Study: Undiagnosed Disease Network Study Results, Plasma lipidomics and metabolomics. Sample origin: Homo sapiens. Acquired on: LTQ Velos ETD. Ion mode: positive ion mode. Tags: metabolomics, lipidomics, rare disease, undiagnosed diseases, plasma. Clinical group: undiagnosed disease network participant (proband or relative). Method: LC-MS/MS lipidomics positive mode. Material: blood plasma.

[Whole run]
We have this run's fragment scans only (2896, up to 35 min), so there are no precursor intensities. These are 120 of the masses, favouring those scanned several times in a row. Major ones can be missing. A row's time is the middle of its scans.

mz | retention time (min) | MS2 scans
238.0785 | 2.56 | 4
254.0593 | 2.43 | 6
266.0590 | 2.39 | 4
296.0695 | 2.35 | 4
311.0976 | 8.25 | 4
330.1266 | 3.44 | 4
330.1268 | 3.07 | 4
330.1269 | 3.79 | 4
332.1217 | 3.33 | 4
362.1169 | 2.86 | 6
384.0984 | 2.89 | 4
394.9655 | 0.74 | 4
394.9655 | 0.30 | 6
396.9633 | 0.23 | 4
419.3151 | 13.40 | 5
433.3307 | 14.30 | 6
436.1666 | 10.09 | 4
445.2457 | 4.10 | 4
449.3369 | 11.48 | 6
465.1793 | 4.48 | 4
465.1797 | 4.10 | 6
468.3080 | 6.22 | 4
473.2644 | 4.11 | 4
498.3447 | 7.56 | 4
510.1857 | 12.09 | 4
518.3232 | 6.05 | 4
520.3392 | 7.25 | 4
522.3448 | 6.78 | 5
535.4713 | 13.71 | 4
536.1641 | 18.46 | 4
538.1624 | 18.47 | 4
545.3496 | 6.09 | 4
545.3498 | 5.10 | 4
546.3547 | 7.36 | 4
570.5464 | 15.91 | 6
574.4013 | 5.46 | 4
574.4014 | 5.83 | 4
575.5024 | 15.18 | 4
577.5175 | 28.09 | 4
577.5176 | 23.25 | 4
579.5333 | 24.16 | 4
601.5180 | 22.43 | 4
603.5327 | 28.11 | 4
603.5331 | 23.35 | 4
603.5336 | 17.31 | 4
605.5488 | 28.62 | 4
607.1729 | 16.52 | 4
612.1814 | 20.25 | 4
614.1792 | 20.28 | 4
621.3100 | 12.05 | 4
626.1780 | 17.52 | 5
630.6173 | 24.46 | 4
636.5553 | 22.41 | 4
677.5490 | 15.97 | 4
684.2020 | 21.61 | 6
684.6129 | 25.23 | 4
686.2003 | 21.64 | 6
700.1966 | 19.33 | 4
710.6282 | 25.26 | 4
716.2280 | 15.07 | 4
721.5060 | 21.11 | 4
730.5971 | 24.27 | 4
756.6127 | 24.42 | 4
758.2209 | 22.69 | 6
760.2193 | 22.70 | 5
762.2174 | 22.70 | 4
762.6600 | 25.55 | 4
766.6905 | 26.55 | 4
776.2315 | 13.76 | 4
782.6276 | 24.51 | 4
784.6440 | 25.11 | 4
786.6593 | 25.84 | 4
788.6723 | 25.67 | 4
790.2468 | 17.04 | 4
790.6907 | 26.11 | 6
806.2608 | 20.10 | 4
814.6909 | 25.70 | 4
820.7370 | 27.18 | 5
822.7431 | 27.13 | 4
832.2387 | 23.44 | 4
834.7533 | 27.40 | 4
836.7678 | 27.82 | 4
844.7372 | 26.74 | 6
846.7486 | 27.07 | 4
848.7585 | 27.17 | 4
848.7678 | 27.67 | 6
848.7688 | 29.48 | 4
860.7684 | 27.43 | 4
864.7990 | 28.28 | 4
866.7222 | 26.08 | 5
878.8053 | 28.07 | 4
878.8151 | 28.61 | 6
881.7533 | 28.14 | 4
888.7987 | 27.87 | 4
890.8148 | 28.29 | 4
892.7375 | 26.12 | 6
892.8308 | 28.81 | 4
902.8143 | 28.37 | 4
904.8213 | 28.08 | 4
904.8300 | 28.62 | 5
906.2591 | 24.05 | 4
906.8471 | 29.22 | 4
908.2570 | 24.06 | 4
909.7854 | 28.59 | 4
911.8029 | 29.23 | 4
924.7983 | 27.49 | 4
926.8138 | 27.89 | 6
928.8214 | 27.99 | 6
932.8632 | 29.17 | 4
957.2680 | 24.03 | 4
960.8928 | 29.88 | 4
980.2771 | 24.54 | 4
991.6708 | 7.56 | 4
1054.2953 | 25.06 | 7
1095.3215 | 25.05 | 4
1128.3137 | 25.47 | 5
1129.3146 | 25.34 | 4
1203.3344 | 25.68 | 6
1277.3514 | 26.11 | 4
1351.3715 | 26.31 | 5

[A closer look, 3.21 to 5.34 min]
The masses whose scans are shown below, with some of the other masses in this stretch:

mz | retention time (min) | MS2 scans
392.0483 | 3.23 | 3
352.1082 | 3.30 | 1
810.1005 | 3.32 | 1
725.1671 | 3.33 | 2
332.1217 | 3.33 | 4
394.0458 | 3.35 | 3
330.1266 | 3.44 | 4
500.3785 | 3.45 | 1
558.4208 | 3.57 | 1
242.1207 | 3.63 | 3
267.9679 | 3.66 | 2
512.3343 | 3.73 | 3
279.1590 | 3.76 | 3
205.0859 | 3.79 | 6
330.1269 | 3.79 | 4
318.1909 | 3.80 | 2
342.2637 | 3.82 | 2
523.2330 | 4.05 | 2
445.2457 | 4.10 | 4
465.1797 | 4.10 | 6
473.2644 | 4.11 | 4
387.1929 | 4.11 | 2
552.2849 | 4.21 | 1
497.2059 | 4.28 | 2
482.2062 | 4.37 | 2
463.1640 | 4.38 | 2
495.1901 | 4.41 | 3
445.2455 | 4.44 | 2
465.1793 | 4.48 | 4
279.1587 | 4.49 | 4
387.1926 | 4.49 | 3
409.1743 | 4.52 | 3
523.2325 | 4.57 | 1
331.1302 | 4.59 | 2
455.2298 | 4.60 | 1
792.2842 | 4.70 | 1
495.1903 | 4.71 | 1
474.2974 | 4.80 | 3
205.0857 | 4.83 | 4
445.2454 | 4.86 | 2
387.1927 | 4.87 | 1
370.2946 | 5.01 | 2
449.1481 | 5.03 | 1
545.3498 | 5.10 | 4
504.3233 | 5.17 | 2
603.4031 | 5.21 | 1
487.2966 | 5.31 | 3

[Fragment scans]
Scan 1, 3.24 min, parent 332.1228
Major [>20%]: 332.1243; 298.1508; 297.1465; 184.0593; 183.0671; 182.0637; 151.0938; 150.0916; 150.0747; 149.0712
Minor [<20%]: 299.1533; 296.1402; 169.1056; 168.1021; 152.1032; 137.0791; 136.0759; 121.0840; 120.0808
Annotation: Fragments with one fitting formula: 150.0916 C9H12NO+, 120.0808 C8H10N+.

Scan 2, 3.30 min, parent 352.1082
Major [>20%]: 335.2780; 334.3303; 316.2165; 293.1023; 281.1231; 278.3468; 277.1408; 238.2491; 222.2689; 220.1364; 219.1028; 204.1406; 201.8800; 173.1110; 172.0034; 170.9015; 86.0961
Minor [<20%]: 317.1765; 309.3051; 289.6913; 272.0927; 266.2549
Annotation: Ion formula C17H19N3NaO2S+; adduct and structure open. Another ion of the same compound would help confirm this.

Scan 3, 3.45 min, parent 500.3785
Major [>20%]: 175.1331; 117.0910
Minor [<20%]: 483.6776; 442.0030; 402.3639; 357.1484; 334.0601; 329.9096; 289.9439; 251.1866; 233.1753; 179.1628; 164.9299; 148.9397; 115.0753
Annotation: Peaks explained: 233.1753 C12H25O4+, 175.1331 C9H19O3+, 117.0910 C6H13O2+. Likely PPG (8), CC(O)COC(C)COC(C)COC(C)COC(C)COC(C)COC(C)COC(C)CO (C24H50O9, [M+NH4]+).
Possible structures for C24H50O9 [M+NH4]+ (probability):
  PPG (8), CC(O)COC(C)COC(C)COC(C)COC(C)COC(C)COC(C)COC(C)CO, p=75%
  OCCCOCCCOCCCOCCCOCCCOCCCOCCCOCCCO, p=5%
  CC(O)COC(C)COC(C)COC(C)COCC(C)OCC(C)OCC(C)OCC(C)O, p=4%
  none of these, p=16%

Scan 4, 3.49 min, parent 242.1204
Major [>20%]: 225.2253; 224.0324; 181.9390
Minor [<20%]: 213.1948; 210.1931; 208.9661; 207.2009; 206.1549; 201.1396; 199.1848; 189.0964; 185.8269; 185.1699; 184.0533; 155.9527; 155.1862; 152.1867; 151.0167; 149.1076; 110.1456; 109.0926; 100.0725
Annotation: Ion formula probably C12H20NO2S+. This scan alone may not settle the call. Much of the strong signal is not assigned to this ion.

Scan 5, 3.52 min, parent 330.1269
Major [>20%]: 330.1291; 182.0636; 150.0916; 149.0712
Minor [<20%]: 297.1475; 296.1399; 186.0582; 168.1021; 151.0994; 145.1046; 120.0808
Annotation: Level 2: Ufiprazole | C17H19N3O2S | [M+H]+ | COc1ccc2nc(SCc3ncc(C)c(OC)c3C)[nH]c2c1

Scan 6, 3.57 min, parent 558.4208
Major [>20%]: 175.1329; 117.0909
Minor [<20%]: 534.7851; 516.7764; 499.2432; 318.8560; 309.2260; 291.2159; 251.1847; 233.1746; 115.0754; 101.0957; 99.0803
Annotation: [M+NH4]+ of C27H56O10; best candidate, uncertain: PPG (9), CC(O)COC(C)COC(C)COC(C)COC(C)COC(C)COC(C)COC(C)COC(C)CO.
Possible structures for C27H56O10 [M+NH4]+ (probability):
  PPG (9), CC(O)COC(C)COC(C)COC(C)COC(C)COC(C)COC(C)COC(C)COC(C)CO, p=67%
  none of these, p=33%

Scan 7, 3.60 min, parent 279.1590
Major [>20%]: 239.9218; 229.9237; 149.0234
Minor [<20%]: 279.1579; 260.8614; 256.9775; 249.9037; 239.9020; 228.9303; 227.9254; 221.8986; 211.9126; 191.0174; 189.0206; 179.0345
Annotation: Ion formula probably C16H23O4+.

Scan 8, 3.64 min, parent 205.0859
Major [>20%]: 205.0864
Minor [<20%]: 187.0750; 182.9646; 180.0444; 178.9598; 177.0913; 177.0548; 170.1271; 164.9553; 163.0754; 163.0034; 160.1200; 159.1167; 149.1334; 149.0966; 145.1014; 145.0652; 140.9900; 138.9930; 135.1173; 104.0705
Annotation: Losses from the precursor: H2O to 187.0750, CO to 177.0913, C2H2O to 163.0754, C2H4O2 to 145.0652. Ion formula probably C12H13O3+. This scan alone may not settle the call.

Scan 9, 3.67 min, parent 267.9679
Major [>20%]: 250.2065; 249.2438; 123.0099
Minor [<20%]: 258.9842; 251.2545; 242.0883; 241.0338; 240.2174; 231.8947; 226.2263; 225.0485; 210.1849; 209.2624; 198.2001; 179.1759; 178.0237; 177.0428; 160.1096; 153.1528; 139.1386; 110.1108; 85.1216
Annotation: Reads as inorganic or metal-containing ion. This scan alone may not settle the call.

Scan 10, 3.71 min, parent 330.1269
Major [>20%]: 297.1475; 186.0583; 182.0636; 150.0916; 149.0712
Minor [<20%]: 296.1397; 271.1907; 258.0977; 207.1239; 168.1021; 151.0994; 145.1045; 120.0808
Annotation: Fragment formulas: 182.0636 C9H12NOS+, 168.1021 C9H14NO2+, 150.0916 C9H12NO+, 149.0712 C8H9N2O+. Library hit: Ufiprazole; C17H19N3O2S; [M+H]+; COc1ccc2nc(SCc3ncc(C)c(OC)c3C)[nH]c2c1.

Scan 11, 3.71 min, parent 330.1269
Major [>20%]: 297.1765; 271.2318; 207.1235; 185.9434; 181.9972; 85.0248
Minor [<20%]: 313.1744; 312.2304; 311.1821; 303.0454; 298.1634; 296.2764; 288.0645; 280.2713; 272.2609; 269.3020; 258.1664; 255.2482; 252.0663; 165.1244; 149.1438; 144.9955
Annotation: Ion formula C17H20N3O2S+; adduct and structure open. This scan alone may not settle the call. Much of the strong signal is not assigned to this ion.

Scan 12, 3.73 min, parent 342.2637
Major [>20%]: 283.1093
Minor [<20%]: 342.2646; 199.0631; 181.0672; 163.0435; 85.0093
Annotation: Ion formula probably C19H36NO4+. This scan alone may not settle the call. Much of the strong signal is not assigned to this ion.

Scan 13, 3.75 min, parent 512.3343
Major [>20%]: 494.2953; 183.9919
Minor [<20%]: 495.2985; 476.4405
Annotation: Ion formula C24H51NO8P+; adduct and structure open. This scan alone may not settle the call. Much of the strong signal is not assigned to this ion.

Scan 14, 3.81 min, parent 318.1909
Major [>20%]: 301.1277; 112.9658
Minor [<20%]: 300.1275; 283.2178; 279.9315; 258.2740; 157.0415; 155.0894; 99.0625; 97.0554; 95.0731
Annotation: Ion formula probably C15H28NO6+. This scan alone may not settle the call. Much of the strong signal is not assigned to this ion.

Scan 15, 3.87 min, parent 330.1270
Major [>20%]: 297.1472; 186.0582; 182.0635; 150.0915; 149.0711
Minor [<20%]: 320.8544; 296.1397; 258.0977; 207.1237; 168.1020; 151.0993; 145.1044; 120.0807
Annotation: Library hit: Ufiprazole; C17H19N3O2S; [M+H]+; COc1ccc2nc(SCc3ncc(C)c(OC)c3C)[nH]c2c1.

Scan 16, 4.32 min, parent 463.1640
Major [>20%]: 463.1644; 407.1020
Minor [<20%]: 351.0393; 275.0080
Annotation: Losses from the precursor: C4H8 to 407.1020. Tentative formulas, best first: C29H23N2O4+, score 0.26.

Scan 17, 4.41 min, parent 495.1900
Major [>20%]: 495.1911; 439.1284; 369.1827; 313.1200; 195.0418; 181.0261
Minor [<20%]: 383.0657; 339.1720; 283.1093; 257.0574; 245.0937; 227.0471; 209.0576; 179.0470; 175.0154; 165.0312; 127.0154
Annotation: Losses from the precursor: C4H8 to 439.1284. Tentative formulas, best first: C21H37O9P2+, score 0.82. The first would be C21H36O9P2 as [M+H]+.

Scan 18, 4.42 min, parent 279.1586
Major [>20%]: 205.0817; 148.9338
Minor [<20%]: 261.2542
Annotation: Ion formula probably C16H23O4+. Much of the strong signal is not assigned to this ion.

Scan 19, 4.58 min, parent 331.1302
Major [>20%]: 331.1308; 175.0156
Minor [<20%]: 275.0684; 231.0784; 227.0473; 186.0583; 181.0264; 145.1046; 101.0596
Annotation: Losses from the precursor: C4H8 to 275.0684. Ion formula probably C15H24O6P+.
Possible structures for C15H23O6P [M+H]+ (probability):
  CCCCOP(=O)(OCC1(CO)COC1)Oc1ccccc1 (in silico), p=15%
  none of these, p=85%

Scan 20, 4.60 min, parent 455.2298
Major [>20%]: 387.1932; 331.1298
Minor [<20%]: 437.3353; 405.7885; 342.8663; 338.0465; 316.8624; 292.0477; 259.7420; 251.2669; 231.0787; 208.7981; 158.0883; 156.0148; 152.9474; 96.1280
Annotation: C25H27N8O+; most likely C25H26N8O as [M+H]+. No structure assigned. This scan alone may not settle the call.

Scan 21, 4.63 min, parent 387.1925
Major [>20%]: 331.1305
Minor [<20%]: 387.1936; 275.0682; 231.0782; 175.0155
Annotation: Losses from the precursor: C4H8 to 331.1305. Ion formula probably C22H23N6O+. Possibly formed in the source.

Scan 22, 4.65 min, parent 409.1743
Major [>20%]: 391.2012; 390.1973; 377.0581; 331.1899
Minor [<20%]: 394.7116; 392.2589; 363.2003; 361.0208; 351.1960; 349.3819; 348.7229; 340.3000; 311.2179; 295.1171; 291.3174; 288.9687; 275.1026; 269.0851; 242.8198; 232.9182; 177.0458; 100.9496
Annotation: Ion formula probably C23H25N2O5+. This scan alone may not settle the call.

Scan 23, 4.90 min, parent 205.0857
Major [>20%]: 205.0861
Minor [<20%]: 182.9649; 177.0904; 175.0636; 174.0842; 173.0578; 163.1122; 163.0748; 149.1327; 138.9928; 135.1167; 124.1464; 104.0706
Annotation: Losses from the precursor: CO to 177.0904, C2H2O to 163.0748. Ion formula probably C12H13O3+. This scan alone may not settle the call.

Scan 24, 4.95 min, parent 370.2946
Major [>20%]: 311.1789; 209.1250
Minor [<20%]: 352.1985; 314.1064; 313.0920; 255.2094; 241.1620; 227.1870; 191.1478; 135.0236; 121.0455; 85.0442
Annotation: Ion formula probably C21H40NO4+. This scan alone may not settle the call. Much of the strong signal is not assigned to this ion.

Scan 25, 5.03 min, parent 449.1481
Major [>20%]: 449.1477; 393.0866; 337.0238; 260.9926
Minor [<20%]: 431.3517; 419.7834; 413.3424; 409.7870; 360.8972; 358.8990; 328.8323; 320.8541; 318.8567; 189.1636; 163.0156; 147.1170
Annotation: Losses from the precursor: C4H8 to 393.0866. Fragments with one fitting formula: 147.1170 C11H15+. Tentative formulas, best first: C19H31O8P2+, score 0.23; C20H25N4O6S+, score 0.21.

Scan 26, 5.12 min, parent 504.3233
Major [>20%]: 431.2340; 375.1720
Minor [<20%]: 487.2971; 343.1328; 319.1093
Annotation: Losses from the precursor: NH3 to 487.2971. Ion formula probably C29H47NO4P+.
Possible structures for C29H43O4P [M+NH4]+ (probability):
  CC(C)(C)c1cc2c(c(C(C)(C)C)c1)OP(=O)(O)Oc1c(cc(C(C)(C)C)cc1C(C)(C)C)C2, p=47%
  none of these, p=53%

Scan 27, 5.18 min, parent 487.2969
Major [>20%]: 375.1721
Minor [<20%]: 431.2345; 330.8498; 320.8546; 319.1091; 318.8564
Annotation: Losses from the precursor: C4H8 to 431.2345. Assigned ions: 431.2345 C25H36O4P+, 375.1721 C21H28O4P+, 319.1091 C17H20O4P+. [M+H]+ of C29H43O4P; best candidate, uncertain: CC(C)(C)c1cc2c(c(C(C)(C)C)c1)OP(=O)(O)Oc1c(cc(C(C)(C)C)cc1C(C)(C)C)C2.
Possible structures for C29H43O4P [M+H]+ (probability):
  CC(C)(C)c1cc2c(c(C(C)(C)C)c1)OP(=O)(O)Oc1c(cc(C(C)(C)C)cc1C(C)(C)C)C2, p=52%
  none of these, p=48%

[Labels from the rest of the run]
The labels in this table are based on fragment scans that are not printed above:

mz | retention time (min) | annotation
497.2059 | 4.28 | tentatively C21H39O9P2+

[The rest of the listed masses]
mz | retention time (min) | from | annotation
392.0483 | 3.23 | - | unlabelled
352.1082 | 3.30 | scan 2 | probably C17H19N3NaO2S+
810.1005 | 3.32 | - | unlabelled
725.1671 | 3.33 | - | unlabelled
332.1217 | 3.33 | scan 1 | unlabelled
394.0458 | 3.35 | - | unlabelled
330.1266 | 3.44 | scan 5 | putatively Ufiprazole, C17H19N3O2S [M+H]+
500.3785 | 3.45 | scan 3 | likely PPG (8), C24H50O9 [M+NH4]+, usually a lab contaminant
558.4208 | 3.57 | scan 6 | tentatively PPG (9), C27H56O10 [M+NH4]+, usually a lab contaminant
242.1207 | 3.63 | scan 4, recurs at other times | tentatively C12H20NO2S+ (the spectrum may be mixed) (perhaps background, or a peak's tail)
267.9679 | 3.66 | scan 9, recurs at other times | probably an inorganic or metal-containing ion (perhaps background, or a peak's tail)
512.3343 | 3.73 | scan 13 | probably C24H51NO8P+ (the spectrum may be mixed)
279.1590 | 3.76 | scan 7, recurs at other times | tentatively C16H23O4+ (perhaps background, or a peak's tail)
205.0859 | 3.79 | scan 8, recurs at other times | tentatively C12H13O3+ (perhaps background, or a peak's tail)
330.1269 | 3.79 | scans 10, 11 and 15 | putatively Ufiprazole, C17H19N3O2S [M+H]+
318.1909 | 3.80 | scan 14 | tentatively C15H28NO6+ (the spectrum may be mixed)
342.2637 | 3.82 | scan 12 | tentatively C19H36NO4+ (the spectrum may be mixed)
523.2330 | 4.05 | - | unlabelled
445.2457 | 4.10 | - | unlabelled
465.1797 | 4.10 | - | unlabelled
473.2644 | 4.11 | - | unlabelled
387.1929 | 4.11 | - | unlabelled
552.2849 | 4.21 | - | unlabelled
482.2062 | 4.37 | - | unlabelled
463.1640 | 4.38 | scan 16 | unlabelled
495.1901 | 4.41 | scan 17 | unlabelled
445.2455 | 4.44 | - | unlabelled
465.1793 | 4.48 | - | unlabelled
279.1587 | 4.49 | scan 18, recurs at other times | tentatively C16H23O4+ (the spectrum may be mixed) (perhaps background, or a peak's tail)
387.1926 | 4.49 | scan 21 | tentatively C22H23N6O+
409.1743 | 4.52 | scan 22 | tentatively C23H25N2O5+
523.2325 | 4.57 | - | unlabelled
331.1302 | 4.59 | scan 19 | tentatively C15H24O6P+
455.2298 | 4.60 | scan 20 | probably C25H26N8O [M+H]+
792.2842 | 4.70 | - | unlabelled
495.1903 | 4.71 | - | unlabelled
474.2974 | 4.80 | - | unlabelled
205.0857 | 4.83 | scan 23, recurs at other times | tentatively C12H13O3+ (perhaps background, or a peak's tail)
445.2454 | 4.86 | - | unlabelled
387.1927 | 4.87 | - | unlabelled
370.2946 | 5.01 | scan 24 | tentatively C21H40NO4+ (the spectrum may be mixed)
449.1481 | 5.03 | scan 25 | unlabelled
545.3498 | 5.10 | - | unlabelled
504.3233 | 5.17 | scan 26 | tentatively C29H47NO4P+
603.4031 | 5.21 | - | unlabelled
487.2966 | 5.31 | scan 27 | tentatively CC(C)(C)c1cc2c(c(C(C)(C)C)c1)OP(=O)(O)Oc1c(cc(C(C)(C)C)cc1C(C)(C)C)C2, C29H43O4P [M+H]+, usually a lab contaminant